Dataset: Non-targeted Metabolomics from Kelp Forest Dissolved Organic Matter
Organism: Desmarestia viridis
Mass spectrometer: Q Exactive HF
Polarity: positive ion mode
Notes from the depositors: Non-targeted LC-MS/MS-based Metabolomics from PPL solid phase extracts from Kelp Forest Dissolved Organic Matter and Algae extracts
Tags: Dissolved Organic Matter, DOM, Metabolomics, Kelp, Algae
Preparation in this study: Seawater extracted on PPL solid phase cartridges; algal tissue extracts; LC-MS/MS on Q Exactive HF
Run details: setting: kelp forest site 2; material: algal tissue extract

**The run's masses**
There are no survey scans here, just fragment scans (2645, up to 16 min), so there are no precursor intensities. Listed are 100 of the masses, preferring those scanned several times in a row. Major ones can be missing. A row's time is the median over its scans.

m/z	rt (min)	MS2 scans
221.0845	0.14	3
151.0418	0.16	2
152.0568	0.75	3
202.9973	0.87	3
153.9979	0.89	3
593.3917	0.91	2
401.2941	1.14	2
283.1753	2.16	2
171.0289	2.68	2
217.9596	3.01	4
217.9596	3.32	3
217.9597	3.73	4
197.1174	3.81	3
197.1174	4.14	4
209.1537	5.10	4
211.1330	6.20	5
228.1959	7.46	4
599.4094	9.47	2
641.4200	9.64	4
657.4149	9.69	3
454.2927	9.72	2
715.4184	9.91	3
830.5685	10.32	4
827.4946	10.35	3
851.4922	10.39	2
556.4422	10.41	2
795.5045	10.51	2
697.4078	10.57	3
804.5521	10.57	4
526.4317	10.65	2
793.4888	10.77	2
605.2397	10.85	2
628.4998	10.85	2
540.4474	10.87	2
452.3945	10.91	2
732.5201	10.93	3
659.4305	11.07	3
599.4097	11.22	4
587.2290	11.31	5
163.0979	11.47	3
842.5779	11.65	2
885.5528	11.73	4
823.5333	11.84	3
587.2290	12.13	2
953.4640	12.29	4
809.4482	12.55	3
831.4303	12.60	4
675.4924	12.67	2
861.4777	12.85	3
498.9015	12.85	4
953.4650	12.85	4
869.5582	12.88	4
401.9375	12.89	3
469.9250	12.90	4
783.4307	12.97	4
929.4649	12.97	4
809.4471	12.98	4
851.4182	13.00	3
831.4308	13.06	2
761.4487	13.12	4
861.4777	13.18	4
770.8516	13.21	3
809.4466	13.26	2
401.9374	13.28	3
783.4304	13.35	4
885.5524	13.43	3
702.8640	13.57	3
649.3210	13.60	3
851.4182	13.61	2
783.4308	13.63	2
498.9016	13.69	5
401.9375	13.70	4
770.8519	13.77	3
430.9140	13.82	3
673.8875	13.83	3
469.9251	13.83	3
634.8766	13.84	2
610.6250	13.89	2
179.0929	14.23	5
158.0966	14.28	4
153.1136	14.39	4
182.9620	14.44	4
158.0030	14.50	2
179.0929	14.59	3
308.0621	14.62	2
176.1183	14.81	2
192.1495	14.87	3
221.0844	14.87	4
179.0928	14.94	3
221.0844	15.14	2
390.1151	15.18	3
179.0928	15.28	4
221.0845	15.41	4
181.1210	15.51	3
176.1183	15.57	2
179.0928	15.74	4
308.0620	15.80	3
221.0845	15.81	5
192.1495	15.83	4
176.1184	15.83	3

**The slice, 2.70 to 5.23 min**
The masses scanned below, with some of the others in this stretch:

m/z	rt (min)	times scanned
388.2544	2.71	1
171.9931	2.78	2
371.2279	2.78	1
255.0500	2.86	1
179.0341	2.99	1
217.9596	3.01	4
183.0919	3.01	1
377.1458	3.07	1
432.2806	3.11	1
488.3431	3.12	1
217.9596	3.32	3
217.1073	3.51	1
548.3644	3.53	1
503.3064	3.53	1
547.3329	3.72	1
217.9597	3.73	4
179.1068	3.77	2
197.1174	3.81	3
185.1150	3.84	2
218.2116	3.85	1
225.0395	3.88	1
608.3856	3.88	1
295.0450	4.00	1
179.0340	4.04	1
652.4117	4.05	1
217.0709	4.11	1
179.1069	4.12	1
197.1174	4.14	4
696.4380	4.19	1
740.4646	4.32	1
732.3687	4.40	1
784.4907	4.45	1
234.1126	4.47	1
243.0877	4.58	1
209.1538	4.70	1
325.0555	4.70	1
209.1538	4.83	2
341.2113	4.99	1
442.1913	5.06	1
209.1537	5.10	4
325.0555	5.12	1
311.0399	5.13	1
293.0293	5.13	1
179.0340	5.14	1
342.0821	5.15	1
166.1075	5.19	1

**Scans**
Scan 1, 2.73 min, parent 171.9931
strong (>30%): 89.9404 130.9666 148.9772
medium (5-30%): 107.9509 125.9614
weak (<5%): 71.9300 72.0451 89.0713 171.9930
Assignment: Reads as inorganic or metal-containing ion. (p = 0.80)

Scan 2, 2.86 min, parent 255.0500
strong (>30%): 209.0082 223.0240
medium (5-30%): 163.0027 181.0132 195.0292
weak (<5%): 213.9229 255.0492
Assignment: Likely formula C11H10O7 ([M+H]+, ion C11H11O7+). (p = 0.93).
Chance of each structure for C11H10O7 [M+H]+: COC(=O)c1cc(=O)c(O)cc(O)c1C(=O)OC (in silico), p=0.09 | COC(=O)C1=C(C(=O)OC)C(=O)C(OC)=CC1=O, p=0.06 | trimethyl 5-oxocyclopenta-1,3-diene-1,2,4-tricarboxylate, COC(=O)C1=CC(C(=O)OC)=C(C(=O)OC)C1=O, p=0.04 | something else, p=0.81
Peak assignments: 181.0132 C8H5O5+ (loss of C3H6O2) | 195.0292 C9H7O5+ (loss of C2H4O2) | 209.0082 C9H5O6+ (loss of C2H6O) | 223.0240 C10H7O6+ (loss of CH4O) | 255.0492 precursor

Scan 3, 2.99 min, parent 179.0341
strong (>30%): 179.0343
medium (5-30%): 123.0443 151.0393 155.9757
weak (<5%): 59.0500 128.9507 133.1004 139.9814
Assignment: Likely formula C9H6O4 ([M+H]+, ion C9H7O4+). (p = 0.72).
Peak assignments: 123.0443 C7H7O2+ (loss of C2O2) | 151.0393 C8H7O3+ (loss of CO) | 179.0343 precursor

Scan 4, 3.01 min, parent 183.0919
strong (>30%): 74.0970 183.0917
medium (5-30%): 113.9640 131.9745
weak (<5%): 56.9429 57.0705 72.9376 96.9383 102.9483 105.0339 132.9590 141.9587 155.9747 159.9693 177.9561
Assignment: Tentative composition C12H11N2+. The call may need more than this one scan.

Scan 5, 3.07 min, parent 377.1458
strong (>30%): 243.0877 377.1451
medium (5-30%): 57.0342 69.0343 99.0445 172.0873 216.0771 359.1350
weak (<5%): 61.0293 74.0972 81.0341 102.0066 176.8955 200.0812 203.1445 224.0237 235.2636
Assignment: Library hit: Riboflavin; C17H20N4O6; [M+H]+; Oc1nc(=O)nc2n(CC(O)C(O)C(O)CO)c3cc(C)c(C)cc3nc1-2. Regioisomers cannot be ruled out by MS2.
Peak assignments: 57.0342 C3H5O+ | 61.0293 C2H5O2+ | 69.0343 C4H5O+ | 81.0341 C5H5O+ | 99.0445 C5H7O2+ | 172.0873 C10H10N3+ | 216.0771 C11H10N3O2+ (loss of C6H11NO4) | 377.1451 precursor

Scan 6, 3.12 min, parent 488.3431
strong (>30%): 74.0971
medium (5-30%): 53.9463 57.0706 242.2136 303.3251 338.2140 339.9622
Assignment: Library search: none. No confident formula. Fragments with one fitting formula: 74.0971 C4H12N+, 57.0706 C4H9+.

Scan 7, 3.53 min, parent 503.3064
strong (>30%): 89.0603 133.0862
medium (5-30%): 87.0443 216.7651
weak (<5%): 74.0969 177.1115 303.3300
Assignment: Level 3: C22H46O12 | [M+H]+ | undecaethylene glycol or isomer | OCCOCCOCCOCCOCCOCCOCCOCCOCCOCCOCCO. (Organic oxygen compounds / Organooxygen compounds).
Peak assignments: 87.0443 C4H7O2+ | 89.0603 C4H9O2+ | 133.0862 C6H13O3+

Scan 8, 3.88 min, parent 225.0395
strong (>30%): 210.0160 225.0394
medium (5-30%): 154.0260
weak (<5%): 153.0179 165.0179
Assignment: Tentative composition C10H9O6+. (p = 0.58).
Peak assignments: 153.0179 C7H5O4+ (loss of C3H4O2) | 154.0260 C7H6O4+• | 165.0179 C8H5O4+ (loss of C2H4O2) | 210.0160 C9H6O6+• | 225.0394 precursor

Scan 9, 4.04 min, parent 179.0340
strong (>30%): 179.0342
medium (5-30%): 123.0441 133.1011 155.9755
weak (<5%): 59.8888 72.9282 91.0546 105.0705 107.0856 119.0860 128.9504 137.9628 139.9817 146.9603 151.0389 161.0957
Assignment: Composition C9H7O4+; not identified further.

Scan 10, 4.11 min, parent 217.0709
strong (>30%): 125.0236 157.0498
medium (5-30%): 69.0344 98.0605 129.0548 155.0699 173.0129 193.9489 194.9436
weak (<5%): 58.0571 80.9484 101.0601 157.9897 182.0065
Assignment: Likely formula C9H12O6 ([M+H]+, ion C9H13O6+). (p = 0.93).
Peak assignments: 69.0344 C4H5O+ (loss of C5H8O5) | 101.0601 C5H9O2+ (loss of C4H4O4) | 125.0236 C6H5O3+ (loss of C3H8O3) | 129.0548 C6H9O3+ (loss of C3H4O3) | 155.0699 C8H11O3+ (loss of CH2O3) | 157.0498 C7H9O4+ (loss of C2H4O2)

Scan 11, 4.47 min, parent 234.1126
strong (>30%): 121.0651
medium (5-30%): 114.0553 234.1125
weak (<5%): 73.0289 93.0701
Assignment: Likely formula C13H15NO3 ([M+H]+, ion C13H16NO3+). (p = 0.91).
Peak assignments: 93.0701 C7H9+ (loss of C6H7NO3) | 114.0553 C5H8NO2+ (loss of C8H8O) | 121.0651 C8H9O+ (loss of C5H7NO2) | 234.1125 precursor

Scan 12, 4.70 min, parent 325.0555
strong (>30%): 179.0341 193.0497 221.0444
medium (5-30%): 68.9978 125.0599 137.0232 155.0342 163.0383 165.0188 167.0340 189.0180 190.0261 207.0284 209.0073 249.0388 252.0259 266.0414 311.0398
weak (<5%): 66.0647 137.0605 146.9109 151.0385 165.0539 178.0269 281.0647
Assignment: Likely formula C14H12O9 ([M+H]+, ion C14H13O9+). (p = 0.88).
Peak assignments: 68.9978 C3HO2+ | 125.0599 C7H9O2+ (loss of C7H4O7) | 137.0232 C7H5O3+ (loss of C7H8O6) | 137.0605 C8H9O2+ (loss of C6H4O7) | 151.0385 C8H7O3+ (loss of C6H6O6) | 155.0342 C7H7O4+ (loss of C7H6O5) | 165.0188 C8H5O4+ (loss of C6H8O5) | 167.0340 C8H7O4+ (loss of C6H6O5) | 179.0341 C9H7O4+ (loss of C5H6O5) | 190.0261 C10H6O4+• | 193.0497 C10H9O4+ (loss of C4H4O5) | 221.0444 C11H9O5+ (loss of C3H4O4)

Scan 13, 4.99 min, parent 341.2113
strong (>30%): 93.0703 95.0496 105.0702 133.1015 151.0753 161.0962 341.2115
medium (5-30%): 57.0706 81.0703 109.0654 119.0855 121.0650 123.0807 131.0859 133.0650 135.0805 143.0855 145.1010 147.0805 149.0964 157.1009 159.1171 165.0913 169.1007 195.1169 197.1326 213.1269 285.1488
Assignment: Composition C22H29O3+; not identified further. (p = 1.00).
Peak assignments: 57.0706 C4H9+ | 81.0703 C6H9+ | 93.0703 C7H9+ | 95.0496 C6H7O+ | 105.0702 C8H9+ | 109.0654 C7H9O+ | 119.0855 C9H11+ | 121.0650 C8H9O+ | 123.0807 C8H11O+ | 131.0859 C10H11+ | 133.0650 C9H9O+ | 133.1015 C10H13+ | 135.0805 C9H11O+ | 143.0855 C11H11+ (loss of C11H18O3) | 145.1010 C11H13+ (loss of C11H16O3) | 147.0805 C10H11O+ (loss of C12H18O2) | 149.0964 C10H13O+ (loss of C12H16O2) | 151.0753 C9H11O2+ (loss of C13H18O) | 157.1009 C12H13+ (loss of C10H16O3) | 159.1171 C12H15+ (loss of C10H14O3) | 161.0962 C11H13O+ (loss of C11H16O2) | 165.0913 C10H13O2+ (loss of C12H16O) | 195.1169 C15H15+ (loss of C7H14O3) | 197.1326 C15H17+ (loss of C7H12O3) | 285.1488 C18H21O3+ (loss of C4H8) | 341.2115 precursor

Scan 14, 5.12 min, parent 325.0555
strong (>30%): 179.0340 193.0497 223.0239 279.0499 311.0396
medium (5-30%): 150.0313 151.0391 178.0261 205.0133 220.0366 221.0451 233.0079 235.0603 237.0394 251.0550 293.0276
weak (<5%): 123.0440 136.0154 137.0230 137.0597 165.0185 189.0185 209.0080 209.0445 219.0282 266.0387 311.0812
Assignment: Likely formula C14H12O9 ([M+H]+, ion C14H13O9+). (p = 0.93).
Peak assignments: 137.0230 C7H5O3+ (loss of C7H8O6) | 151.0391 C8H7O3+ (loss of C6H6O6) | 178.0261 C9H6O4+• | 179.0340 C9H7O4+ (loss of C5H6O5) | 193.0497 C10H9O4+ (loss of C4H4O5) | 209.0445 C10H9O5+ (loss of C4H4O4) | 221.0451 C11H9O5+ (loss of C3H4O4) | 223.0239 C10H7O6+ (loss of C4H6O3) | 235.0603 C12H11O5+ (loss of C2H2O4) | 237.0394 C11H9O6+ (loss of C3H4O3) | 251.0550 C12H11O6+ (loss of C2H2O3)

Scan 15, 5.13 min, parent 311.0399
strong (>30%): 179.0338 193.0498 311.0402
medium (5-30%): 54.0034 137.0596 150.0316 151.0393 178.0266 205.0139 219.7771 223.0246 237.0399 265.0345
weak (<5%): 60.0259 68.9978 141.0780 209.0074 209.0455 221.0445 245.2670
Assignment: Likely formula C13H10O9 ([M+H]+, ion C13H11O9+). (p = 0.90).
Peak assignments: 68.9978 C3HO2+ | 150.0316 C8H6O3+• | 151.0393 C8H7O3+ (loss of C5H4O6) | 178.0266 C9H6O4+• | 179.0338 C9H7O4+ (loss of C4H4O5) | 193.0498 C10H9O4+ (loss of C3H2O5) | 209.0455 C10H9O5+ (loss of C3H2O4) | 221.0445 C11H9O5+ (loss of C2H2O4) | 223.0246 C10H7O6+ (loss of C3H4O3) | 237.0399 C11H9O6+ (loss of C2H2O3) | 265.0345 C12H9O7+ (loss of CH2O2) | 311.0402 precursor

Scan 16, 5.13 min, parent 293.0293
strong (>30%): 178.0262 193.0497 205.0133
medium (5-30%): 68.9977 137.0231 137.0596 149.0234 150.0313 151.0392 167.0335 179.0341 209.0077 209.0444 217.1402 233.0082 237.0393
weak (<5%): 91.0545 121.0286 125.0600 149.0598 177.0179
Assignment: Comes out with scan 15, and the two masses fit one molecule, C13H10O9, as [M+H]+ there and [M+H-H2O]+ here. The ion is then C13H9O8+.
Peak assignments: 68.9977 C3HO2+ | 137.0231 C7H5O3+ (loss of C6H4O5) | 149.0234 C8H5O3+ (loss of C5H4O5) | 150.0313 C8H6O3+• | 177.0179 C9H5O4+ (loss of C4H4O4) | 178.0262 C9H6O4+• | 179.0341 C9H7O4+ (loss of C4H2O4) | 193.0497 C10H9O4+ (loss of C3O4) | 209.0444 C10H9O5+ (loss of C3O3) | 237.0393 C11H9O6+ (loss of C2O2)

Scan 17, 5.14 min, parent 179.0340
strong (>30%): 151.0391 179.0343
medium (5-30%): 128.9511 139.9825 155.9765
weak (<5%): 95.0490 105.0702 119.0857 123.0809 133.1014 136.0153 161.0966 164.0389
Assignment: Tentative composition C9H7O4+.

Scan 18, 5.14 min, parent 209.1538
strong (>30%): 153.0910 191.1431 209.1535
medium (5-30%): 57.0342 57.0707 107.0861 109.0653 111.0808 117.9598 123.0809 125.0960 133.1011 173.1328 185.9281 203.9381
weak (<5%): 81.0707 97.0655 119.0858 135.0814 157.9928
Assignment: Likely formula C13H20O2 ([M+H]+, ion C13H21O2+). (p = 0.94).
Chance of each structure for C13H20O2 [M+H]+: hydroxy-beta-ionone, CC(=O)C=CC1=C(C)CC(O)CC1(C)C, p=0.15 | something else, p=0.85
Peak assignments: 57.0342 C3H5O+ (loss of C10H16O) | 57.0707 C4H9+ (loss of C9H12O2) | 97.0655 C6H9O+ (loss of C7H12O) | 107.0861 C8H11+ (loss of C5H10O2) | 109.0653 C7H9O+ (loss of C6H12O) | 111.0808 C7H11O+ (loss of C6H10O) | 123.0809 C8H11O+ (loss of C5H10O) | 125.0960 C8H13O+ (loss of C5H8O) | 133.1011 C10H13+ (loss of C3H8O2) | 153.0910 C9H13O2+ (loss of C4H8) | 173.1328 C13H17+ (loss of 2 H2O) | 191.1431 C13H19O+ (loss of H2O) | 209.1535 precursor

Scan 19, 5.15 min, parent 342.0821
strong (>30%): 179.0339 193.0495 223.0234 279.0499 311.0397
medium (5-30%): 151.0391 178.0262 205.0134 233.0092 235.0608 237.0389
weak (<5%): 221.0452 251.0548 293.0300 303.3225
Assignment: Elutes with scan 14, and together they fit one molecule, C14H12O9, as [M+H]+ there and [M+NH4]+ here. The ion is then C14H16NO9+.

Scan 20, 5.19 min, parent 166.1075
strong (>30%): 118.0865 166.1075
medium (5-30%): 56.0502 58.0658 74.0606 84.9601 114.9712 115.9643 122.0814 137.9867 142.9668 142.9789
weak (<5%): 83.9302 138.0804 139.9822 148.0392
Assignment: Composition C6H16NO4+; not identified further. (p = 1.00).
Chance of each structure for C6H15NO4 [M+H]+: 2-hydroxy-N,N-bis(2-hydroxyethyl)ethanamine oxide, [O-][N+](CCO)(CCO)CCO, p=0.45 | something else, p=0.55
Peak assignments: 56.0502 C3H6N+ | 58.0658 C3H8N+ (loss of C3H8O4) | 74.0606 C3H8NO+ (loss of C3H8O3) | 118.0865 C5H12NO2+ (loss of CH4O2) | 122.0814 C4H12NO3+ (loss of C2H4O) | 166.1075 precursor

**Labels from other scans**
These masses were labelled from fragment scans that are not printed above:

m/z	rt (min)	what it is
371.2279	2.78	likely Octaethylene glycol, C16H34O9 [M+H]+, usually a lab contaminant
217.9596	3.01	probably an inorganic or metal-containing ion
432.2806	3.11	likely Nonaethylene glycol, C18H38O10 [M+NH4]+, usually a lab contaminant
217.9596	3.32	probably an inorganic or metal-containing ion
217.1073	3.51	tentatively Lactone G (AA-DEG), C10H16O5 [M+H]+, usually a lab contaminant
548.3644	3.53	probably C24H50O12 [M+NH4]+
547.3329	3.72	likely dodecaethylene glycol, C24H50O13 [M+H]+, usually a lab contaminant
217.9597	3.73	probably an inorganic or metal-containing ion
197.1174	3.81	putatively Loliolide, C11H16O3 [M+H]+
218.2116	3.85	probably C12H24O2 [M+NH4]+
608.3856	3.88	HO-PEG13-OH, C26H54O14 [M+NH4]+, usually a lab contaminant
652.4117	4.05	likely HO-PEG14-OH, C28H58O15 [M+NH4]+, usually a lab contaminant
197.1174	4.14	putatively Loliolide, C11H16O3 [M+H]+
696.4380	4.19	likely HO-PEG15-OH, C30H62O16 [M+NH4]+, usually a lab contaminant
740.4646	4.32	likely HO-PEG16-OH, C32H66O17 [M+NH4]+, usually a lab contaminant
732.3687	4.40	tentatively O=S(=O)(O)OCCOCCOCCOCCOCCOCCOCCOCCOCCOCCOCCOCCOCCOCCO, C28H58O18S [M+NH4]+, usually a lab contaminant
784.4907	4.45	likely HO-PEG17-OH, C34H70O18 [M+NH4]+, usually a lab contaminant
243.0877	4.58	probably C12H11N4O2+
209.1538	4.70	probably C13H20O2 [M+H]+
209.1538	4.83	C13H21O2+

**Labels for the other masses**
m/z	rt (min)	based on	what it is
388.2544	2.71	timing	probably [M+NH4]+ of the molecule that gives 371.2279 (likely Octaethylene glycol), usually a lab contaminant
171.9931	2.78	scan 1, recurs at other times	probably an inorganic or metal-containing ion (perhaps background, or a peak's tail)
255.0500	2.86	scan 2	probably C11H10O7 [M+H]+
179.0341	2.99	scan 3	probably C9H6O4 [M+H]+
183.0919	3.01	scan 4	tentatively C12H11N2+
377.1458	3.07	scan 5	putatively Riboflavin, C17H20N4O6 [M+H]+
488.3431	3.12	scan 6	unknown
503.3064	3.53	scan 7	tentatively undecaethylene glycol or an isomer, C22H46O12 [M+H]+, usually a lab contaminant
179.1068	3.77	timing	probably [M+H-H2O]+ of the molecule that gives 197.1174 (putatively Loliolide)
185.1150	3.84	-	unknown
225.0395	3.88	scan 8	tentatively C10H9O6+
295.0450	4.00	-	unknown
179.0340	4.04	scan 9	probably C9H7O4+
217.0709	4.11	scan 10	probably C9H12O6 [M+H]+
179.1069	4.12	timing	probably [M+H-H2O]+ of the molecule that gives 197.1174 (putatively Loliolide)
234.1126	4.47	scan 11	probably C13H15NO3 [M+H]+
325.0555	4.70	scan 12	probably C14H12O9 [M+H]+
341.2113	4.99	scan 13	C22H29O3+
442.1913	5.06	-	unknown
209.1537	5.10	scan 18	probably C13H20O2 [M+H]+
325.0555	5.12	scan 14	probably C14H12O9 [M+H]+
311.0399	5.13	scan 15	probably C13H10O9 [M+H]+
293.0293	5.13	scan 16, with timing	probably [M+H-H2O]+ of the molecule that gives 311.0399 (C13H10O9)
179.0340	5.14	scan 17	tentatively C9H7O4+
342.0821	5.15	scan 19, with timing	probably [M+NH4]+ of the molecule that gives 325.0555 (C14H12O9)
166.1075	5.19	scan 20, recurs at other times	C6H16NO4+ (perhaps background, or a peak's tail)

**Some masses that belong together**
- At 2.78 min, 2 masses probably come from one molecule, likely Octaethylene glycol (C16H34O9), usually a lab contaminant: 371.2279 [M+H]+ and 388.2544 [M+NH4]+.
- At 3.81 min, 2 masses probably come from one molecule, putatively Loliolide (C11H16O3): 197.1174 [M+H]+ and 179.1068 [M+H-H2O]+.
- At 4.14 min, 2 masses probably come from one molecule, putatively Loliolide (C11H16O3): 197.1174 [M+H]+ and 179.1069 [M+H-H2O]+.
- At 5.12 min, 2 masses probably come from one molecule, C14H12O9: 325.0555 [M+H]+ and 342.0821 [M+NH4]+.
- At 5.13 min, 2 masses probably come from one molecule, C13H10O9: 311.0399 [M+H]+ and 293.0293 [M+H-H2O]+.